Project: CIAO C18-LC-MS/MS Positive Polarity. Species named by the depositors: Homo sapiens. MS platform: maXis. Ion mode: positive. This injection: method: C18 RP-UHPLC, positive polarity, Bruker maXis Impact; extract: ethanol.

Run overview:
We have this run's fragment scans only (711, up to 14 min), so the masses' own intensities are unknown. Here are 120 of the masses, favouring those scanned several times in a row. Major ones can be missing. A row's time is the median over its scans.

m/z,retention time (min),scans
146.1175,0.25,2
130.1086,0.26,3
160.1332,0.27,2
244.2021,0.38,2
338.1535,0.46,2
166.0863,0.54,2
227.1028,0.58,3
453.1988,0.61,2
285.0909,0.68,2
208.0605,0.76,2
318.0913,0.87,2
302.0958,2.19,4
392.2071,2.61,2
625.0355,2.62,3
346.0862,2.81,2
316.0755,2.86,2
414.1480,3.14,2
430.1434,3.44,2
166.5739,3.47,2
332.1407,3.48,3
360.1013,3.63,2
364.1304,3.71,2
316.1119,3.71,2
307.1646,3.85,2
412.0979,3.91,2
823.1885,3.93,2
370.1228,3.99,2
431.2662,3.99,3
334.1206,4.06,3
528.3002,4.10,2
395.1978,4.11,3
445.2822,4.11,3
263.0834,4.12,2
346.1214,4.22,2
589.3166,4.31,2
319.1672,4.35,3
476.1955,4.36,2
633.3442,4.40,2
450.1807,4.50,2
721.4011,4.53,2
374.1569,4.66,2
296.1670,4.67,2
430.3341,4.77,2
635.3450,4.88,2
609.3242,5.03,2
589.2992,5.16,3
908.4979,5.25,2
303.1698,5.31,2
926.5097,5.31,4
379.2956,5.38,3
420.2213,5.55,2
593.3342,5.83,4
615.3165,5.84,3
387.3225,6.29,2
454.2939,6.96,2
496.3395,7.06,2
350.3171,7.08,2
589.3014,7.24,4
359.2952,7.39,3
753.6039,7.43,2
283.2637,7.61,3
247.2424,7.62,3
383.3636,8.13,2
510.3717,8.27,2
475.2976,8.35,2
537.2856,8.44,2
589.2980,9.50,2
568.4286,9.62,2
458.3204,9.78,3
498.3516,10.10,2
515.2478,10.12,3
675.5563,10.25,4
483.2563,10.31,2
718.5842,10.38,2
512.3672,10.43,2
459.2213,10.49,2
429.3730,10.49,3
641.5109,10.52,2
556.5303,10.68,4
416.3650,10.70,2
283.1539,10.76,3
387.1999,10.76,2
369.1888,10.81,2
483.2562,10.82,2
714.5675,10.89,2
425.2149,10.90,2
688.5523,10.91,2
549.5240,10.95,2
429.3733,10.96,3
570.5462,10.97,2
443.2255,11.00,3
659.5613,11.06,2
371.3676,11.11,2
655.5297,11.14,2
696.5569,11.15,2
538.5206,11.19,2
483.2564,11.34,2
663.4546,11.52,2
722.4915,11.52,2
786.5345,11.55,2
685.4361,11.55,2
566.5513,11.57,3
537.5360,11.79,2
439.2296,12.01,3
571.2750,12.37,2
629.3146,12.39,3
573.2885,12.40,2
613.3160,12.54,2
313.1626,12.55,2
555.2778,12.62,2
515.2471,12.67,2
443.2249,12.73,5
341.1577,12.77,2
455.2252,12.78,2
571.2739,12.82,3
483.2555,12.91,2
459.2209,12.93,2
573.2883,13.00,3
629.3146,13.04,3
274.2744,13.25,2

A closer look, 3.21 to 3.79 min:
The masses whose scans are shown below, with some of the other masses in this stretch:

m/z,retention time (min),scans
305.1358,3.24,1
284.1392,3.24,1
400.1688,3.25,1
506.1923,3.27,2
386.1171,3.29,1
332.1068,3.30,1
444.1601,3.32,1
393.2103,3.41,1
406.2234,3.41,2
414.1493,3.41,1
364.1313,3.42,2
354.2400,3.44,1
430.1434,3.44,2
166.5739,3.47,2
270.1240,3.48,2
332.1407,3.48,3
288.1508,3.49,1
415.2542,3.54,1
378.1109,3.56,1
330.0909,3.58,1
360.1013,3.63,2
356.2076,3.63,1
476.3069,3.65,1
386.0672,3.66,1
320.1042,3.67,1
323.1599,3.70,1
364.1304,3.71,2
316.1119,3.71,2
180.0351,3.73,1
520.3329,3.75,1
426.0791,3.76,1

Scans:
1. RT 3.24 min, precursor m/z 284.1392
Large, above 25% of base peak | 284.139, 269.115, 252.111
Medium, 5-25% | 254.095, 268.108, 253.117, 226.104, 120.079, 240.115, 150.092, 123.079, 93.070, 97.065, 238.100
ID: Mass differences fit CH4O to 252.111. By mass alone: 150.092 C9H12NO+, 97.065 C6H9O+, 93.070 C7H9+. Formula: undetermined. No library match.

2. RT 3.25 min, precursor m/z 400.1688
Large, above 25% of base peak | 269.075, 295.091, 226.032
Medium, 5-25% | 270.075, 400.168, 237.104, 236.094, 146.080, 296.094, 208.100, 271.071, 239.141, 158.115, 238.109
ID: [M+H]+ of C21H25N3O3S; best candidate, uncertain: 7-Hydroxy Quetiapine, OCCOCCN1CCN(C2=Nc3ccc(O)cc3Sc3ccccc32)CC1. Estimated probability 0.64. Likely class: Benzothiazepines.
Chance of each structure for C21H25N3O3S [M+H]+:
- 7-Hydroxy Quetiapine, OCCOCCN1CCN(C2=Nc3ccc(O)cc3Sc3ccccc32)CC1 64%
- Quetiapine Sulfoxide, [O-][S+]1c2ccccc2N=C(N2CCN(CCOCCO)CC2)c2ccccc21 6%
- OCCOCCN1CCN(C2=Nc3cc(O)ccc3Sc3ccccc32)CC1 4%
- not listed 26%

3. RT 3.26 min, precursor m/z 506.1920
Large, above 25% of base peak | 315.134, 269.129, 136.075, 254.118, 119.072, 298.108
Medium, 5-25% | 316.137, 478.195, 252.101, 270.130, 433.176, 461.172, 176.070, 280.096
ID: Likely formula C27H27N3O7 ([M+H]+, ion C27H28N3O7+). Estimated probability 0.99. Likely class: Carboxylic acids and derivatives.
Chance of each structure for C27H27N3O7 [M+H]+:
- NC1Cc2ccc(O)c(c2)Oc2ccc(cc2)CC(C(=O)O)NC(=O)C(Cc2ccc(O)cc2)NC1=O (in silico) 14%
- NC1Cc2ccc(cc2)Oc2cc(ccc2O)CC(C(=O)O)N=C(O)C(Cc2ccc(O)cc2)N=C1O (in silico) 3%
- not listed 83%

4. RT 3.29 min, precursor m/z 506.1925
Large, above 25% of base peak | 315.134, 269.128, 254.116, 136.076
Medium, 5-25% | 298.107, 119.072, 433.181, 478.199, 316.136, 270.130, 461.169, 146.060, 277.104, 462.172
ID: Likely formula C27H27N3O7 ([M+H]+, ion C27H28N3O7+). Estimated probability 0.98.
Chance of each structure for C27H27N3O7 [M+H]+:
- NC1Cc2ccc(O)c(c2)Oc2ccc(cc2)CC(C(=O)O)NC(=O)C(Cc2ccc(O)cc2)NC1=O (in silico) 14%
- NC1Cc2ccc(cc2)Oc2cc(ccc2O)CC(C(=O)O)N=C(O)C(Cc2ccc(O)cc2)N=C1O (in silico) 3%
- not listed 83%

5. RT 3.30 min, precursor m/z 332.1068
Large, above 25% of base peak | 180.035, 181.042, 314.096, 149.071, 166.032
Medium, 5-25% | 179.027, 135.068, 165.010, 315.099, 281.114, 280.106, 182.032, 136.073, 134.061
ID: Likely formula C16H17N3O3S ([M+H]+, ion C16H18N3O3S+). Estimated probability 0.96. Likely class: Benzimidazoles.
Chance of each structure for C16H17N3O3S [M+H]+:
- COc1ccc2nc(SCc3[nH]cc(C)c(=O)c3CO)[nH]c2c1 (in silico) 16%
- COc1ccc2nc(S(=O)Cc3[nH]cc(C)c(=O)c3C)[nH]c2c1 5%
- not listed 79%

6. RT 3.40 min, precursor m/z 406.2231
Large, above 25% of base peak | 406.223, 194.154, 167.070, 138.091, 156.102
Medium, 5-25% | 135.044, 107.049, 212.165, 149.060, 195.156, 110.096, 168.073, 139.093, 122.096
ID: Ion formula probably C22H32NO6+. Estimated probability 0.56.

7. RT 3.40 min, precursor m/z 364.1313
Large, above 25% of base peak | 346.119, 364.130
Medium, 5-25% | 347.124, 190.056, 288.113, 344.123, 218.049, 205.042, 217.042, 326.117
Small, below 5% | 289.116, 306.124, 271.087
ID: Likely formula C17H18FN3O5 ([M+H]+, ion C17H19FN3O5+). Estimated probability 0.96. Likely class: Quinolines and derivatives.

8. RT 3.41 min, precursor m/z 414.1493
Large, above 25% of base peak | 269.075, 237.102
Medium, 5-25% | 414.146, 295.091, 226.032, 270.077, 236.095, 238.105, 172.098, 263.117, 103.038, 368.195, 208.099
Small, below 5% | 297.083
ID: Likely formula C21H23N3O4S ([M+H]+, ion C21H24N3O4S+). Estimated probability 0.96. Likely class: Benzothiazepines.
Chance of each structure for C21H23N3O4S [M+H]+:
- O=C(O)COCCN1CCN(C2=Nc3ccc(O)cc3Sc3ccccc32)CC1 (in silico) 17%
- not listed 83%

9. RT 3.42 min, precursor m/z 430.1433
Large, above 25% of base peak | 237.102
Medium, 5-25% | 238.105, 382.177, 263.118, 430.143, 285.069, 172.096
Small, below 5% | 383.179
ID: Likely formula C21H23N3O5S ([M+H]+, ion C21H24N3O5S+). Estimated probability 0.97.
Chance of each structure for C21H23N3O5S [M+H]+:
- O=C(O)COCCN1CCN(C2=Nc3ccc(O)cc3S(=O)c3ccccc32)CC1 (in silico) 20%
- not listed 80%

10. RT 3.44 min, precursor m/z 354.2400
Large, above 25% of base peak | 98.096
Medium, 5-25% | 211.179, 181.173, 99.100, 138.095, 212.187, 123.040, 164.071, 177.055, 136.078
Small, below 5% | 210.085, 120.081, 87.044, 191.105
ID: Ion formula probably C18H32N3O4+. A better scan would help confirm this. Estimated probability 0.73.

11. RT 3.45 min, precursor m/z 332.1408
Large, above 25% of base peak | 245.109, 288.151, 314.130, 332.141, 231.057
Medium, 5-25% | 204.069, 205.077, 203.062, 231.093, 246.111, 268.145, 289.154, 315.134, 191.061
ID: Likely formula C17H18FN3O3 ([M+H]+, ion C17H19FN3O3+). Estimated probability 1.00. Likely class: Quinolines and derivatives.

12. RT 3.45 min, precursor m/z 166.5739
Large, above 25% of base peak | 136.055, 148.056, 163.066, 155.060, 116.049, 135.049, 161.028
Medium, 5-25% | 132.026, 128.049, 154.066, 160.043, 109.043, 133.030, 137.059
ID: Formula: undetermined. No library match.

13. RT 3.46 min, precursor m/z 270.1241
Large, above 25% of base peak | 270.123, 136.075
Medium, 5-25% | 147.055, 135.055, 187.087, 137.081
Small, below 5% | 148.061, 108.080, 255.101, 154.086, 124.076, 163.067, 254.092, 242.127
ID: Likely formula C15H15N3O2 ([M+H]+, ion C15H16N3O2+). Estimated probability 0.95. Likely class: Benzimidazoles.
Chance of each structure for C15H15N3O2 [M+H]+:
- Cc1c[nH]c(Cc2nc3ccc(O)cc3[nH]2)c(C)c1=O (in silico) 19%
- not listed 81%

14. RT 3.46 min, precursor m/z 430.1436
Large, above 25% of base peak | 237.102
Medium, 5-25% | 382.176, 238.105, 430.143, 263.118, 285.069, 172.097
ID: Likely formula C21H23N3O5S ([M+H]+, ion C21H24N3O5S+). Estimated probability 0.97. Likely class: Benzothiazepines.
Chance of each structure for C21H23N3O5S [M+H]+:
- O=C(O)COCCN1CCN(C2=Nc3ccc(O)cc3S(=O)c3ccccc32)CC1 (in silico) 20%
- not listed 80%

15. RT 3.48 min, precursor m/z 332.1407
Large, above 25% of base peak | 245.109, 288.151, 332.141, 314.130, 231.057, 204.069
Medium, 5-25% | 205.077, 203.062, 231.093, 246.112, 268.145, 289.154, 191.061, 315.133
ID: Likely formula C17H18FN3O3 ([M+H]+, ion C17H19FN3O3+). Estimated probability 1.00.

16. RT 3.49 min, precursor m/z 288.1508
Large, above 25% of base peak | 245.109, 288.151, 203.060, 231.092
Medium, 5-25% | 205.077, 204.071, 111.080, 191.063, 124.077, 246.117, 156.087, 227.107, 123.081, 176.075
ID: Formula: undetermined. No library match.

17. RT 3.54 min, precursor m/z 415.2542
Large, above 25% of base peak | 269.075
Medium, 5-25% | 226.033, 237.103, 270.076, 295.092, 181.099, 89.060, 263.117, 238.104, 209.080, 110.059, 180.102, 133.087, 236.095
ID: By mass alone: 89.060 C4H9O2+. Formula: undetermined. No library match.

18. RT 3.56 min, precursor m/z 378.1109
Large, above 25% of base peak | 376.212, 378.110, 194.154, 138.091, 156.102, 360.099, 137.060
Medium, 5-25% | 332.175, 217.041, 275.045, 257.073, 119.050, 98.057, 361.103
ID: Mass differences fit H2O to 360.099. By mass alone: 156.102 C8H14NO2+, 138.091 C8H12NO+. Formula: undetermined. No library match.

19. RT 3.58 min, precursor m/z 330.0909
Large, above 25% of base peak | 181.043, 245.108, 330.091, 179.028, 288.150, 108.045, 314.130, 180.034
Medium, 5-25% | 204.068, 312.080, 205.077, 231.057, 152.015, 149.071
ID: Mass differences fit H2O to 312.080. Ion formula probably C16H16N3O3S+.

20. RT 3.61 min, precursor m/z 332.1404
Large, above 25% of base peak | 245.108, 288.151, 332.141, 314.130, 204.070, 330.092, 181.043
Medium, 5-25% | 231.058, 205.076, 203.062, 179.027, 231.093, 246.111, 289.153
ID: Likely formula C17H18FN3O3 ([M+H]+, ion C17H19FN3O3+). Estimated probability 1.00.

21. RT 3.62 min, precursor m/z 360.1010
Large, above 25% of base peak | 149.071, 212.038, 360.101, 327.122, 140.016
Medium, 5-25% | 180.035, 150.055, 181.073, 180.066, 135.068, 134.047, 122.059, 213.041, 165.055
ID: Tentative: Omeprazole sulfide 5-carboxylic acid (C17H17N3O4S, [M+H]+), c1cc2[nH]c(SCc3ncc(C(=O)O)c(OC)c3C)nc2cc1OC, or a close isomer.

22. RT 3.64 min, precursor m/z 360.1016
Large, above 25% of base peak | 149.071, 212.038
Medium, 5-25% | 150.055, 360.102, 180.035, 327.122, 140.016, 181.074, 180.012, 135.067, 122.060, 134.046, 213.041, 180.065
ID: C17H17N3O4S, [M+H]+: Omeprazole sulfide 5-carboxylic acid or an isomer (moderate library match). COc1ccc2[nH]c(SCc3ncc(C(=O)O)c(OC)c3C)nc2c1

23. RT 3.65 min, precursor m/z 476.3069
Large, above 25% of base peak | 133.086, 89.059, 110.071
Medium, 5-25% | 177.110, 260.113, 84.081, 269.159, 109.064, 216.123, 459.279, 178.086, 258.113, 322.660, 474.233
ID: Likely decaethylene glycol, OCCOCCOCCOCCOCCOCCOCCOCCOCCOCCO (C20H42O11, [M+NH4]+). Estimated probability 0.85.
Chance of each structure for C20H42O11 [M+NH4]+:
- decaethylene glycol, OCCOCCOCCOCCOCCOCCOCCOCCOCCOCCO 85%
- not listed 15%

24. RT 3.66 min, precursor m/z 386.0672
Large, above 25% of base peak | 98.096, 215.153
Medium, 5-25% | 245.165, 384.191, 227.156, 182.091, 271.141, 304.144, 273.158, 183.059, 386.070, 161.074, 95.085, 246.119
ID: By mass alone: 98.096 C6H12N+, 95.085 C7H11+. Formula: undetermined. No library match.

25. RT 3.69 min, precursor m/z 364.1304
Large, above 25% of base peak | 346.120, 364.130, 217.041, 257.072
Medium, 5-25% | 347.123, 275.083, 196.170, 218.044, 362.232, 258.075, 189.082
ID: Likely formula C17H18FN3O5 ([M+H]+, ion C17H19FN3O5+). Estimated probability 0.91.

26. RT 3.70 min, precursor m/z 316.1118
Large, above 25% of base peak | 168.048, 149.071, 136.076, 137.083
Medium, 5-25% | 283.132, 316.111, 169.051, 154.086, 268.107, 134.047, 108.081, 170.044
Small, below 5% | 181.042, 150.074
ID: C16H17N3O2S, seen as [M+H]+. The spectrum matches Omeprazole 4-desmethylthioether, COc1ccc2[nH]c(SCc3[nH]cc(C)c(=O)c3C)nc2c1 (MSI level 2).

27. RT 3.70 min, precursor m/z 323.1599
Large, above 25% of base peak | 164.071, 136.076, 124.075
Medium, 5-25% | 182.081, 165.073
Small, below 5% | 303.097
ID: Ion formula probably C16H23N2O5+. Estimated probability 0.51.

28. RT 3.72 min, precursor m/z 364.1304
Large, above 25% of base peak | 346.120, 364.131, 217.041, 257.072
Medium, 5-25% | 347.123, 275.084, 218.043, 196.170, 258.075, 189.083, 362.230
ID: Likely formula C17H18FN3O5 ([M+H]+, ion C17H19FN3O5+). Estimated probability 0.91.

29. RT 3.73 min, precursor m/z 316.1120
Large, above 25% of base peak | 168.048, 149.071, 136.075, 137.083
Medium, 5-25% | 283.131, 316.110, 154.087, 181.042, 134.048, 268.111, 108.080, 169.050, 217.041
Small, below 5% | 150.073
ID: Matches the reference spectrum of Omeprazole 4-desmethylthioether. Formula C16H17N3O2S, ion [M+H]+, structure S(Cc1[nH]cc(C)c(=O)c1C)c1nc2cc(OC)ccc2[nH]1. Stereochemistry is not determined.

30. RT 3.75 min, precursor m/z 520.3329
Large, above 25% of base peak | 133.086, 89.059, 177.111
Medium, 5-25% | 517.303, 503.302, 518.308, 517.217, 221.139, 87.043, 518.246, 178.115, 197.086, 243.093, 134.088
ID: [M+NH4]+ of C22H46O12; best candidate, uncertain: undecaethylene glycol, OCCOCCOCCOCCOCCOCCOCCOCCOCCOCCOCCO. A better scan would help confirm this. Estimated probability 0.69.
Chance of each structure for C22H46O12 [M+NH4]+:
- undecaethylene glycol, OCCOCCOCCOCCOCCOCCOCCOCCOCCOCCOCCO 69%
- not listed 31%

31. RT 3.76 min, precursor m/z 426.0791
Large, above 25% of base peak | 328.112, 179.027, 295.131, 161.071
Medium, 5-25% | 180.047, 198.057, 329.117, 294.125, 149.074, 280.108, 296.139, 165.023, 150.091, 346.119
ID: Likely formula C17H19N3O6S2 ([M+H]+, ion C17H20N3O6S2+). Estimated probability 0.93. Likely class: Benzimidazoles.

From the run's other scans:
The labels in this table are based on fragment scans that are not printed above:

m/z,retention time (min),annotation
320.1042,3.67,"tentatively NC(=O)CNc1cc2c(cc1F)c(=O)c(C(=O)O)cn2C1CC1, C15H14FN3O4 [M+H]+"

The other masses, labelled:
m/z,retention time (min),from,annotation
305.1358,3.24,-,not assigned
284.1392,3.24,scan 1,not assigned
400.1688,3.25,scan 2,"tentatively 7-Hydroxy Quetiapine, C21H25N3O3S [M+H]+"
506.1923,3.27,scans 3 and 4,probably C27H27N3O7 [M+H]+
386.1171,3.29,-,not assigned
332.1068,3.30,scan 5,probably C16H17N3O3S [M+H]+
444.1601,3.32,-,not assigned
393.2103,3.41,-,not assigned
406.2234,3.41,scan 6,tentatively C22H32NO6+
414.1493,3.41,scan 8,probably C21H23N3O4S [M+H]+
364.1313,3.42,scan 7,probably C17H18FN3O5 [M+H]+
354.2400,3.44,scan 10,tentatively C18H32N3O4+
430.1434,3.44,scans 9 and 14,probably C21H23N3O5S [M+H]+
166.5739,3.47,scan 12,not assigned
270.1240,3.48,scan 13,probably C15H15N3O2 [M+H]+
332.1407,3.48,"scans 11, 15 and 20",probably C17H18FN3O3 [M+H]+
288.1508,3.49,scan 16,not assigned
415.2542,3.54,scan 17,not assigned
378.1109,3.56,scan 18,not assigned
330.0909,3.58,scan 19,tentatively C16H16N3O3S+
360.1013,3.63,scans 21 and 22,"tentatively Omeprazole sulfide 5-carboxylic acid or an isomer, C17H17N3O4S [M+H]+"
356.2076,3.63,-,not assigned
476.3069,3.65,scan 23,"likely decaethylene glycol, C20H42O11 [M+NH4]+, usually a lab contaminant"
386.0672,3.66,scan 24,not assigned
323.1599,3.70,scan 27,tentatively C16H23N2O5+
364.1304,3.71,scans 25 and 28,probably C17H18FN3O5 [M+H]+
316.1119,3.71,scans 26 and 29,"putatively Omeprazole 4-desmethylthioether, C16H17N3O2S [M+H]+"
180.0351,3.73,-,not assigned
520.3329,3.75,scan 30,"tentatively undecaethylene glycol, C22H46O12 [M+NH4]+, usually a lab contaminant"
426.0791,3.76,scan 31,probably C17H19N3O6S2 [M+H]+